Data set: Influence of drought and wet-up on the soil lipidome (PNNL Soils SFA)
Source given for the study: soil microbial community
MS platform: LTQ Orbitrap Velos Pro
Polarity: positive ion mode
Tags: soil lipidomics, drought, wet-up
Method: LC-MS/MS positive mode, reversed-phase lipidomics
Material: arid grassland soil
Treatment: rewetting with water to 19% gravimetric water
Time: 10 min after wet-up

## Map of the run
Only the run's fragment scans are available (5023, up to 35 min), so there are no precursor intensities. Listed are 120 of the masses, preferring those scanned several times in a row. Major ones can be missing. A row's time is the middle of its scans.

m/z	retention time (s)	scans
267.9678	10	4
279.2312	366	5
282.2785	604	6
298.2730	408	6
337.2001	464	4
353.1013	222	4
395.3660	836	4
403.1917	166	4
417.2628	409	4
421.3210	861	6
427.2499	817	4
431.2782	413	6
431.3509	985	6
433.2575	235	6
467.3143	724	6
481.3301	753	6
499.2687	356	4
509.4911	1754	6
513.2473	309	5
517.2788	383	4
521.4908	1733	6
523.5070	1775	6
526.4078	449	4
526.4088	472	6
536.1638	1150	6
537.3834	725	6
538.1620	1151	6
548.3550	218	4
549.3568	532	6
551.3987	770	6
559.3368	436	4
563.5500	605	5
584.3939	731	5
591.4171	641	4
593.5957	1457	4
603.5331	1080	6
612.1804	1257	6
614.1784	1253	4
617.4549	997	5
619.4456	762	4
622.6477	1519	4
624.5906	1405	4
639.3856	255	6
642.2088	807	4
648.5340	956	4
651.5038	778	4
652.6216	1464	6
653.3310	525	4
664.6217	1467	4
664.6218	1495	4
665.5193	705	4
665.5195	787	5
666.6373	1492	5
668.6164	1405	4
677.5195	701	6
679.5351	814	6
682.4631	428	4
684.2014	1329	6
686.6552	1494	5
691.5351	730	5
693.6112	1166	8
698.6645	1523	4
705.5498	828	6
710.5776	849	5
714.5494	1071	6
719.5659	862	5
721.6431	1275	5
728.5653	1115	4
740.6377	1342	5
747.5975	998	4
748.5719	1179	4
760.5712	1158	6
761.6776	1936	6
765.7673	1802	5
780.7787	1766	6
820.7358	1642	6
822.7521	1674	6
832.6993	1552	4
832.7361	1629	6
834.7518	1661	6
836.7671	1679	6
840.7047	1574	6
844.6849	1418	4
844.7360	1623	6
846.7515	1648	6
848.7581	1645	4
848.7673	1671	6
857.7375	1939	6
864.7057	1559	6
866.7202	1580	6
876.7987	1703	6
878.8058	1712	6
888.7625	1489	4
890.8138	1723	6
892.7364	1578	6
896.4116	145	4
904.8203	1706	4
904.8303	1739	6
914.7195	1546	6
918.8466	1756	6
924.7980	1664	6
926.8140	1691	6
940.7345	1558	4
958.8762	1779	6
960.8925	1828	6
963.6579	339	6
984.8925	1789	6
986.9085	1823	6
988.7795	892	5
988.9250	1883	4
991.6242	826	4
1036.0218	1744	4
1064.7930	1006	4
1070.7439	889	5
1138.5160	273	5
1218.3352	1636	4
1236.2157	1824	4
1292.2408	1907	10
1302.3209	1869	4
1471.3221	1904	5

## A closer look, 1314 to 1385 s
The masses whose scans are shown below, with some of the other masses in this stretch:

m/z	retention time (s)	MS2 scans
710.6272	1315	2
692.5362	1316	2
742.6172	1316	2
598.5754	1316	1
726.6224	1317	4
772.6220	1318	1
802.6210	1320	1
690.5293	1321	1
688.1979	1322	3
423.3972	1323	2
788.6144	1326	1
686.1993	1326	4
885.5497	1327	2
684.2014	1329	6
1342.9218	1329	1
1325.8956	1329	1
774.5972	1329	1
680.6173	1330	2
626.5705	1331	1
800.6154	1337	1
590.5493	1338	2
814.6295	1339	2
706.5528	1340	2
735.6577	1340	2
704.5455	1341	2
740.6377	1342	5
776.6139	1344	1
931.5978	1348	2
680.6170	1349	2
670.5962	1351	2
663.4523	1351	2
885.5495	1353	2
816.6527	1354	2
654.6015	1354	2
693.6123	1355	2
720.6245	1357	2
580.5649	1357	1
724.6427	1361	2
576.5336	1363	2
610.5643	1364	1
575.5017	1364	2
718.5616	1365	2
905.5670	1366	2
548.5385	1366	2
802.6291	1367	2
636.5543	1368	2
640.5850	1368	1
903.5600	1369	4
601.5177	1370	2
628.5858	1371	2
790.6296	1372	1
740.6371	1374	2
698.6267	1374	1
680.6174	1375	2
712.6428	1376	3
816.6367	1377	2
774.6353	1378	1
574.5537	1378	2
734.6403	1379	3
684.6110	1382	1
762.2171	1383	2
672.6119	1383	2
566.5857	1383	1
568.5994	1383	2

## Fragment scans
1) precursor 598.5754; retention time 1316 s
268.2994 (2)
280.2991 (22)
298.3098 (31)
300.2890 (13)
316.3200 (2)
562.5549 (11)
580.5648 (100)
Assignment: A weak lead: Cer 37:0;O3, C37H75NO4, [M+H]+. (p = 0.60).
Assigned peaks: 280.2991 = C19H38N+; 298.3098 = C19H40NO+; 300.2890 = C18H38NO2+; 562.5549 = C37H72NO2+ (loss of 2 H2O); 580.5648 = C37H74NO3+ (loss of H2O)

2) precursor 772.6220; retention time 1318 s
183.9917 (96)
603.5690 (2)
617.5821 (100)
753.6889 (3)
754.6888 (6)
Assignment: Ion formula probably C44H87NO7P+. This scan alone may not settle the call. (p = 0.59).
Assigned peaks: 183.9917 = C7H5O4P+•; 617.5821 = C41H77O3+

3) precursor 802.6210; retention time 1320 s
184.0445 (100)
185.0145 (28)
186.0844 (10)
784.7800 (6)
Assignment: Ion formula probably C45H87NO8P+. What was isolated is the M+2 isotope of that ion.

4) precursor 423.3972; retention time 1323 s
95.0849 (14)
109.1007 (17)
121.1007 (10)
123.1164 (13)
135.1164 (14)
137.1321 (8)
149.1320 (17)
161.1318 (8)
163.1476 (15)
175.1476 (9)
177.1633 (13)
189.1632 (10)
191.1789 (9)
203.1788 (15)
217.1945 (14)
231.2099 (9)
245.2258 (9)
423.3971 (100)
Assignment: Ion formula probably C31H51+. (p = 0.81).
Assigned peaks: 95.0849 = C7H11+; 109.1007 = C8H13+; 121.1007 = C9H13+; 123.1164 = C9H15+; 135.1164 = C10H15+; 137.1321 = C10H17+; 149.1320 = C11H17+; 161.1318 = C12H17+; 163.1476 = C12H19+; 175.1476 = C13H19+; 177.1633 = C13H21+; 189.1632 = C14H21+; 191.1789 = C14H23+; 203.1788 = C15H23+; 217.1945 = C16H25+; 231.2099 = C17H27+; 245.2258 = C18H29+; 423.3971 = precursor

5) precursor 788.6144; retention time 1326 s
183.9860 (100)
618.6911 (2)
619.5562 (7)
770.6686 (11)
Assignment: Ion formula probably C44H87NO8P+.

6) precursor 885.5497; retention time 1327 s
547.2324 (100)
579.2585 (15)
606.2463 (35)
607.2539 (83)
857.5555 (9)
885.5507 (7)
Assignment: [M+H]+ of C55H72N4O6; a weak lead is Pheophytin-b, C=Cc1c(C)c2cc3nc(c4c5[nH]c(cc6nc(cc1[nH]2)C(C=O)=C6CC)c(C)c5C(=O)C4C(=O)OC)C(CCC(=O)OCC=C(C)CCCC(C)CCCC(C)CCCC(C)C)C3C or something close to it. (p = 0.67). Class: Tetrapyrroles and derivatives.
Assigned peaks: 547.2324 = C33H31N4O4+; 579.2585 = C34H35N4O5+; 606.2463 = C35H34N4O6+•; 607.2539 = C35H35N4O6+; 857.5555 = C54H73N4O5+ (loss of CO); 885.5507 = precursor

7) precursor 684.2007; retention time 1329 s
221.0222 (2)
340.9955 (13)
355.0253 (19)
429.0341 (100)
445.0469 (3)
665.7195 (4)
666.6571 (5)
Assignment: Reads as siloxane background ion. This scan alone may not settle the call. (p = 0.93)

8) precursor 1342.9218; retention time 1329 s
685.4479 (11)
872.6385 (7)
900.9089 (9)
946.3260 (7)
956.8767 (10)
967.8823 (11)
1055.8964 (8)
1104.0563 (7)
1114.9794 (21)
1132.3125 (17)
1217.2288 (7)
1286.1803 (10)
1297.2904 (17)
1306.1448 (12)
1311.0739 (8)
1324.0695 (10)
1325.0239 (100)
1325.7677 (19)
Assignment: Ion formula probably C84H130NO8P2+. Another ion of the same compound would help confirm this.

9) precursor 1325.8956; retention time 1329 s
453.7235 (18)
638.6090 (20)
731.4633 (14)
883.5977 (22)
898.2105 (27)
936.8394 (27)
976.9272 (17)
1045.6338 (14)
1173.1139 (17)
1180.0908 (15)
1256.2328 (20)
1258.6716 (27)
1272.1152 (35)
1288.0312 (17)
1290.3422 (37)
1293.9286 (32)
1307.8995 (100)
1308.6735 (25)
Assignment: Ion formula probably C84H127O8P2+. Another ion of the same compound would help confirm this.

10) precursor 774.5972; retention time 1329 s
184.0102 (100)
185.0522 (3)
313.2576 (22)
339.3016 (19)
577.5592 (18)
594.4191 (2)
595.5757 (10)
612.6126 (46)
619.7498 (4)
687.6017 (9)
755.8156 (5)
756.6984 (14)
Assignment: Ion formula probably C43H85NO8P+. This scan alone may not settle the call.

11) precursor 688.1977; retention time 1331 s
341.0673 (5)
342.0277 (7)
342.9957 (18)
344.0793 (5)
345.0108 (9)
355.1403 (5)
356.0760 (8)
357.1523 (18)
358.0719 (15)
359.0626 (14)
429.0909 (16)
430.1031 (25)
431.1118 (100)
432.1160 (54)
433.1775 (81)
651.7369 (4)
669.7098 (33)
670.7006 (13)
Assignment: Tentative formulas, best first: C34H35NNaO13+, score 0.14. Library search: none.

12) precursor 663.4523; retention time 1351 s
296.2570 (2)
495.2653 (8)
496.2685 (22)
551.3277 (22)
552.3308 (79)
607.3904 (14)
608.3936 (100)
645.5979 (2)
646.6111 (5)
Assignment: Ion C42H64O4P+, likely [M+H]+ of C42H63O4P; structure open.

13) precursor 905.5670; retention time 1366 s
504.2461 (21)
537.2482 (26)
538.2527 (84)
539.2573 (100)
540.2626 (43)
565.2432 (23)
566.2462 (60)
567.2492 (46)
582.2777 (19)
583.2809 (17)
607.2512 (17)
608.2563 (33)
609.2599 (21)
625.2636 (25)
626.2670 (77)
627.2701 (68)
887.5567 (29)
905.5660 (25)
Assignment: [M+H]+ of C55H74N4O7; a weak lead is C=Cc1c(C)c2cc3nc(c4c5nc(cc6[nH]c(cc1[nH]2)c(C)c6CC)C(C)=C5C(=O)OC4(O)C(=O)OC)C(CCC(=O)OCC=C(C)CCCC(C)CCCC(C)CCCC(C)C)C3C or something close to it. What was isolated is the M+2 isotope of that ion. (p = 0.57)

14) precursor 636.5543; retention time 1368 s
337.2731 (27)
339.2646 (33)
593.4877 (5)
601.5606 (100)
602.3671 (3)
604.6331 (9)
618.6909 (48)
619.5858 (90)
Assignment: Reads as inorganic or metal-containing ion. (p = 0.80)

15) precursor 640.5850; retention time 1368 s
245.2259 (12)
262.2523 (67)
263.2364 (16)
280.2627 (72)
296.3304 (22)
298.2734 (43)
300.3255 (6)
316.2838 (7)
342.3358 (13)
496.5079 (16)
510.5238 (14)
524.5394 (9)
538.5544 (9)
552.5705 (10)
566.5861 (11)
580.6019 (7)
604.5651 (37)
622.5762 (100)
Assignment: A weak lead: Cer 39:1;O4, C39H77NO5, [M+H]+. (p = 0.59).
Assigned peaks: 245.2259 = C18H29+; 262.2523 = C18H32N+; 263.2364 = C18H31O+; 280.2627 = C18H34NO+; 296.3304 = C20H42N+; 298.2734 = C18H36NO2+; 300.3255 = C19H42NO+; 316.2838 = C18H38NO3+; 342.3358 = C21H44NO2+; 496.5079 = C32H66NO2+; 510.5238 = C33H68NO2+; 524.5394 = C34H70NO2+; 538.5544 = C35H72NO2+; 552.5705 = C36H74NO2+ (loss of C3H4O3); 566.5861 = C37H76NO2+ (loss of C2H2O3); 604.5651 = C39H74NO3+ (loss of 2 H2O); 622.5762 = C39H76NO4+ (loss of H2O)

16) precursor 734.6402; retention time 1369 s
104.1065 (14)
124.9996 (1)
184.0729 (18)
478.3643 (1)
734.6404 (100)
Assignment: A weak lead: PC O-34:0, C42H88NO6P, [M+H]+. (p = 0.57).
Assigned peaks: 104.1065 = C5H14NO+; 184.0729 = C5H15NO4P+; 734.6404 = precursor

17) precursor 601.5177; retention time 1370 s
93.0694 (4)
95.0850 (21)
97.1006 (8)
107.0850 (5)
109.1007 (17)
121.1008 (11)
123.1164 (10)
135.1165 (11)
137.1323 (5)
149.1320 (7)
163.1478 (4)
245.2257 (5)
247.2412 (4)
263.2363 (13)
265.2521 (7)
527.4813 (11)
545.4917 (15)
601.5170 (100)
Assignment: Ion C39H69O4+, likely [M+H-H2O]+ of C39H70O5; structure open. (p = 0.85).
Assigned peaks: 93.0694 = C7H9+; 95.0850 = C7H11+; 97.1006 = C7H13+; 107.0850 = C8H11+; 109.1007 = C8H13+; 121.1008 = C9H13+; 123.1164 = C9H15+; 135.1165 = C10H15+; 137.1323 = C10H17+; 149.1320 = C11H17+; 163.1478 = C12H19+; 245.2257 = C18H29+; 247.2412 = C18H31+; 263.2363 = C18H31O+; 265.2521 = C18H33O+; 527.4813 = C36H63O2+ (loss of C3H6O2); 545.4917 = C36H65O3+ (loss of C3H4O); 601.5170 = precursor

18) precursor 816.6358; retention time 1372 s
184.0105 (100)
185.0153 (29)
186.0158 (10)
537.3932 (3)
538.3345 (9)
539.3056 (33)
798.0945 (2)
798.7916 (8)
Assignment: Ion formula probably C46H89NO8P+. What was isolated is the M+2 isotope of that ion.

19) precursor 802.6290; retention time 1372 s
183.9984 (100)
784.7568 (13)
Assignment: Ion formula probably C45H89NO8P+. Much of the strong signal is not assigned to this ion.

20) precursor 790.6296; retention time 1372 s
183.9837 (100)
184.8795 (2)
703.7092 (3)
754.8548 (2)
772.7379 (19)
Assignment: Ion formula probably C44H89NO8P+. Much of the strong signal is not assigned to this ion.

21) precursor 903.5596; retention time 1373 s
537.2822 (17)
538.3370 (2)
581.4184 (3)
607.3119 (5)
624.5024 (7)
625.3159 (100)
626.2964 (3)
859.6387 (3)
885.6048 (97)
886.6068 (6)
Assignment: [M+H]+ of C55H74N4O7; a weak lead is C=Cc1c(C)c2cc3nc(c4c5nc(cc6[nH]c(cc1[nH]2)c(C)c6CC)C(C)=C5C(=O)OC4(O)C(=O)OC)C(CCC(=O)OCC=C(C)CCCC(C)CCCC(C)CCCC(C)C)C3C or something close to it. This scan alone may not settle the call. (p = 0.57).
Assigned peaks: 607.3119 = C33H43N4O7+; 625.3159 = C39H45O7+

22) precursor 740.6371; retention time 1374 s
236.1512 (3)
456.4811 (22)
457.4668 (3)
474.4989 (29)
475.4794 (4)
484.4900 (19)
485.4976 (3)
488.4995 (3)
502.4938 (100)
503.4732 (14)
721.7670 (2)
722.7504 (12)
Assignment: Ion formula C44H86NO7+; adduct and structure open. This scan alone may not settle the call.

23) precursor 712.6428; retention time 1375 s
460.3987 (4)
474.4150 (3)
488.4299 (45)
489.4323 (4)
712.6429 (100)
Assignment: Ion formula probably C43H86NO6+. (p = 0.52).
Assigned peaks: 460.3987 = C26H54NO5+; 474.4150 = C27H56NO5+; 488.4299 = C28H58NO5+; 712.6429 = precursor

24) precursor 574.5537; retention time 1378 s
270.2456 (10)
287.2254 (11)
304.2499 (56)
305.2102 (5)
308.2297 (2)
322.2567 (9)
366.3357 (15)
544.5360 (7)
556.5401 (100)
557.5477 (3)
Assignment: Ion formula probably C38H72NO2+. This scan alone may not settle the call.

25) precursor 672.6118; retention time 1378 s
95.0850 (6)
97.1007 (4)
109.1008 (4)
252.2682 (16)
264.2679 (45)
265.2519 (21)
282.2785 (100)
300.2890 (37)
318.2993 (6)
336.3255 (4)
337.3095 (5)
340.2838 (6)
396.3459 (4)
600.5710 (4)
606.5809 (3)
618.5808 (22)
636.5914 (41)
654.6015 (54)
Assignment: A weak lead: Cer 40:0;O5, C40H81NO6, [M+H]+. (p = 0.68).
Assigned peaks: 95.0850 = C7H11+; 252.2682 = C17H34N+; 264.2679 = C18H34N+; 265.2519 = C18H33O+; 282.2785 = C18H36NO+; 300.2890 = C18H38NO2+; 318.2993 = C18H40NO3+; 336.3255 = C22H42NO+; 337.3095 = C22H41O2+; 340.2838 = C20H38NO3+; 600.5710 = C40H74NO2+; 618.5808 = C40H76NO3+ (loss of 3 H2O); 636.5914 = C40H78NO4+ (loss of 2 H2O); 654.6015 = C40H80NO5+ (loss of H2O)

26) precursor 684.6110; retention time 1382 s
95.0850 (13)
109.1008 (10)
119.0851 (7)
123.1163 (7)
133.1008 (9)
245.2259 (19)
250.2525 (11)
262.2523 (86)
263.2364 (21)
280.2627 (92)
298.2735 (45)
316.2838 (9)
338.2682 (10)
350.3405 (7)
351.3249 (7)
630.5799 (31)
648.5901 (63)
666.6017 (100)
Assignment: A weak lead: Cer 41:1;O5, C41H81NO6, [M+H]+. (p = 0.86).
Assigned peaks: 95.0850 = C7H11+; 109.1008 = C8H13+; 119.0851 = C9H11+; 123.1163 = C9H15+; 133.1008 = C10H13+; 245.2259 = C18H29+; 250.2525 = C17H32N+; 262.2523 = C18H32N+; 263.2364 = C18H31O+; 280.2627 = C18H34NO+; 298.2735 = C18H36NO2+; 316.2838 = C18H38NO3+; 338.2682 = C20H36NO3+; 350.3405 = C23H44NO+; 351.3249 = C23H43O2+; 630.5799 = C41H76NO3+ (loss of 3 H2O); 648.5901 = C41H78NO4+ (loss of 2 H2O); 666.6017 = C41H80NO5+ (loss of H2O)

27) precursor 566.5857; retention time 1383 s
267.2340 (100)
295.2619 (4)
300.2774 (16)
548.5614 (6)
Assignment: Ion formula probably C37H76NO2+. This scan alone may not settle the call.

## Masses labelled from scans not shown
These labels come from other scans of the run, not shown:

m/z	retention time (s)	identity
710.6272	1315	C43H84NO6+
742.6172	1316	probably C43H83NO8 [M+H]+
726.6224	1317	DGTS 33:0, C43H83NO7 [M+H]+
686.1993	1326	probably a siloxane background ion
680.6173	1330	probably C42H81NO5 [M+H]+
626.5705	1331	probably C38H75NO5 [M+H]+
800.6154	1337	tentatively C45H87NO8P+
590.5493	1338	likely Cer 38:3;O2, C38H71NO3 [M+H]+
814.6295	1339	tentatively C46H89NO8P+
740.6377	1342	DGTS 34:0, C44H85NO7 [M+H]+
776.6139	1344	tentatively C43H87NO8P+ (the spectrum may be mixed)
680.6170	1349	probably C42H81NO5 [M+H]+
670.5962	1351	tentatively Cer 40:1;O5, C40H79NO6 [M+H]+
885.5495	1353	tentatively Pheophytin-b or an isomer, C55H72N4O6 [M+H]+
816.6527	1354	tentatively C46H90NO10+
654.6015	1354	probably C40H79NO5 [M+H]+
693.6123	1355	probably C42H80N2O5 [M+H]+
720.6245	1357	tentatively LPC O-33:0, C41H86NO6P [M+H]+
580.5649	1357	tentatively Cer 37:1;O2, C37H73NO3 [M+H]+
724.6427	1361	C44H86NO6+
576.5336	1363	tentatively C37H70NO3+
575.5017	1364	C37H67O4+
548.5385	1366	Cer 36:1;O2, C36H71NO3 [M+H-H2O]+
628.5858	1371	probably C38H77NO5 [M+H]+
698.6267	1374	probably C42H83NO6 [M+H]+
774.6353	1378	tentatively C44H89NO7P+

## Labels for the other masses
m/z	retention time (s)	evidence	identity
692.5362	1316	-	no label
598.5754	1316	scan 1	tentatively Cer 37:0;O3, C37H75NO4 [M+H]+
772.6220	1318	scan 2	tentatively C44H87NO7P+
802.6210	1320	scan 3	perhaps an isotope peak of C45H87NO8P+
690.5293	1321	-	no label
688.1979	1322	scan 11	no label
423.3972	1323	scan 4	tentatively C31H51+
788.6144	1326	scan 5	tentatively C44H87NO8P+
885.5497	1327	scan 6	tentatively Pheophytin-b or an isomer, C55H72N4O6 [M+H]+
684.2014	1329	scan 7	probably a siloxane background ion
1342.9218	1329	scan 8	tentatively C84H130NO8P2+
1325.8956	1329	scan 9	tentatively C84H127O8P2+
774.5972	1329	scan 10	tentatively C43H85NO8P+
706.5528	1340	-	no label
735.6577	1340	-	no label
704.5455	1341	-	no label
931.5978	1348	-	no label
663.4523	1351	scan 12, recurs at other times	probably C42H63O4P [M+H]+ (perhaps background, or a peak's tail)
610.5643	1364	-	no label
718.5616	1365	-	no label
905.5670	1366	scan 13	perhaps an isotope peak of C55H75N4O7+
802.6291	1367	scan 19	tentatively C45H89NO8P+ (the spectrum may be mixed)
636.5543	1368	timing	probably [M+NH4]+ of the molecule that gives 601.5177 (C39H70O5)
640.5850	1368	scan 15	tentatively Cer 39:1;O4, C39H77NO5 [M+H]+
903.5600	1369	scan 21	tentatively C=Cc1c(C)c2cc3nc(c4c5nc(cc6[nH]c(cc1[nH]2)c(C)c6CC)C(C)=C5C(=O)OC4(O)C(=O)OC)C(CCC(=O)OCC=C(C)CCCC(C)CCCC(C)CCCC(C)C)C3C or an isomer, C55H74N4O7 [M+H]+
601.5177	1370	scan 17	probably C39H70O5 [M+H-H2O]+
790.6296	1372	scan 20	tentatively C44H89NO8P+ (the spectrum may be mixed)
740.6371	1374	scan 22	probably C44H86NO7+
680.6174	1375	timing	probably [M+H-H2O]+ of the molecule that gives 698.6267 (C42H83NO6)
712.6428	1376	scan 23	tentatively C43H86NO6+
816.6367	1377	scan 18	perhaps an isotope peak of C46H89NO8P+
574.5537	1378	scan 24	tentatively C38H72NO2+
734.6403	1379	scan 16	tentatively PC O-34:0, C42H88NO6P [M+H]+
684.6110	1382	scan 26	tentatively Cer 41:1;O5, C41H81NO6 [M+H]+
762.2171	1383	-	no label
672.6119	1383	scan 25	tentatively Cer 40:0;O5, C40H81NO6 [M+H]+
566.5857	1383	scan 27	tentatively C37H76NO2+
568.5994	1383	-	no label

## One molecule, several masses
- At 1370 s, 2 masses probably come from one molecule, C39H70O5: 601.5177 [M+H-H2O]+ and 636.5543 [M+NH4]+.
- At 1374 s, 2 masses probably come from one molecule, C42H83NO6: 698.6267 [M+H]+ and 680.6174 [M+H-H2O]+.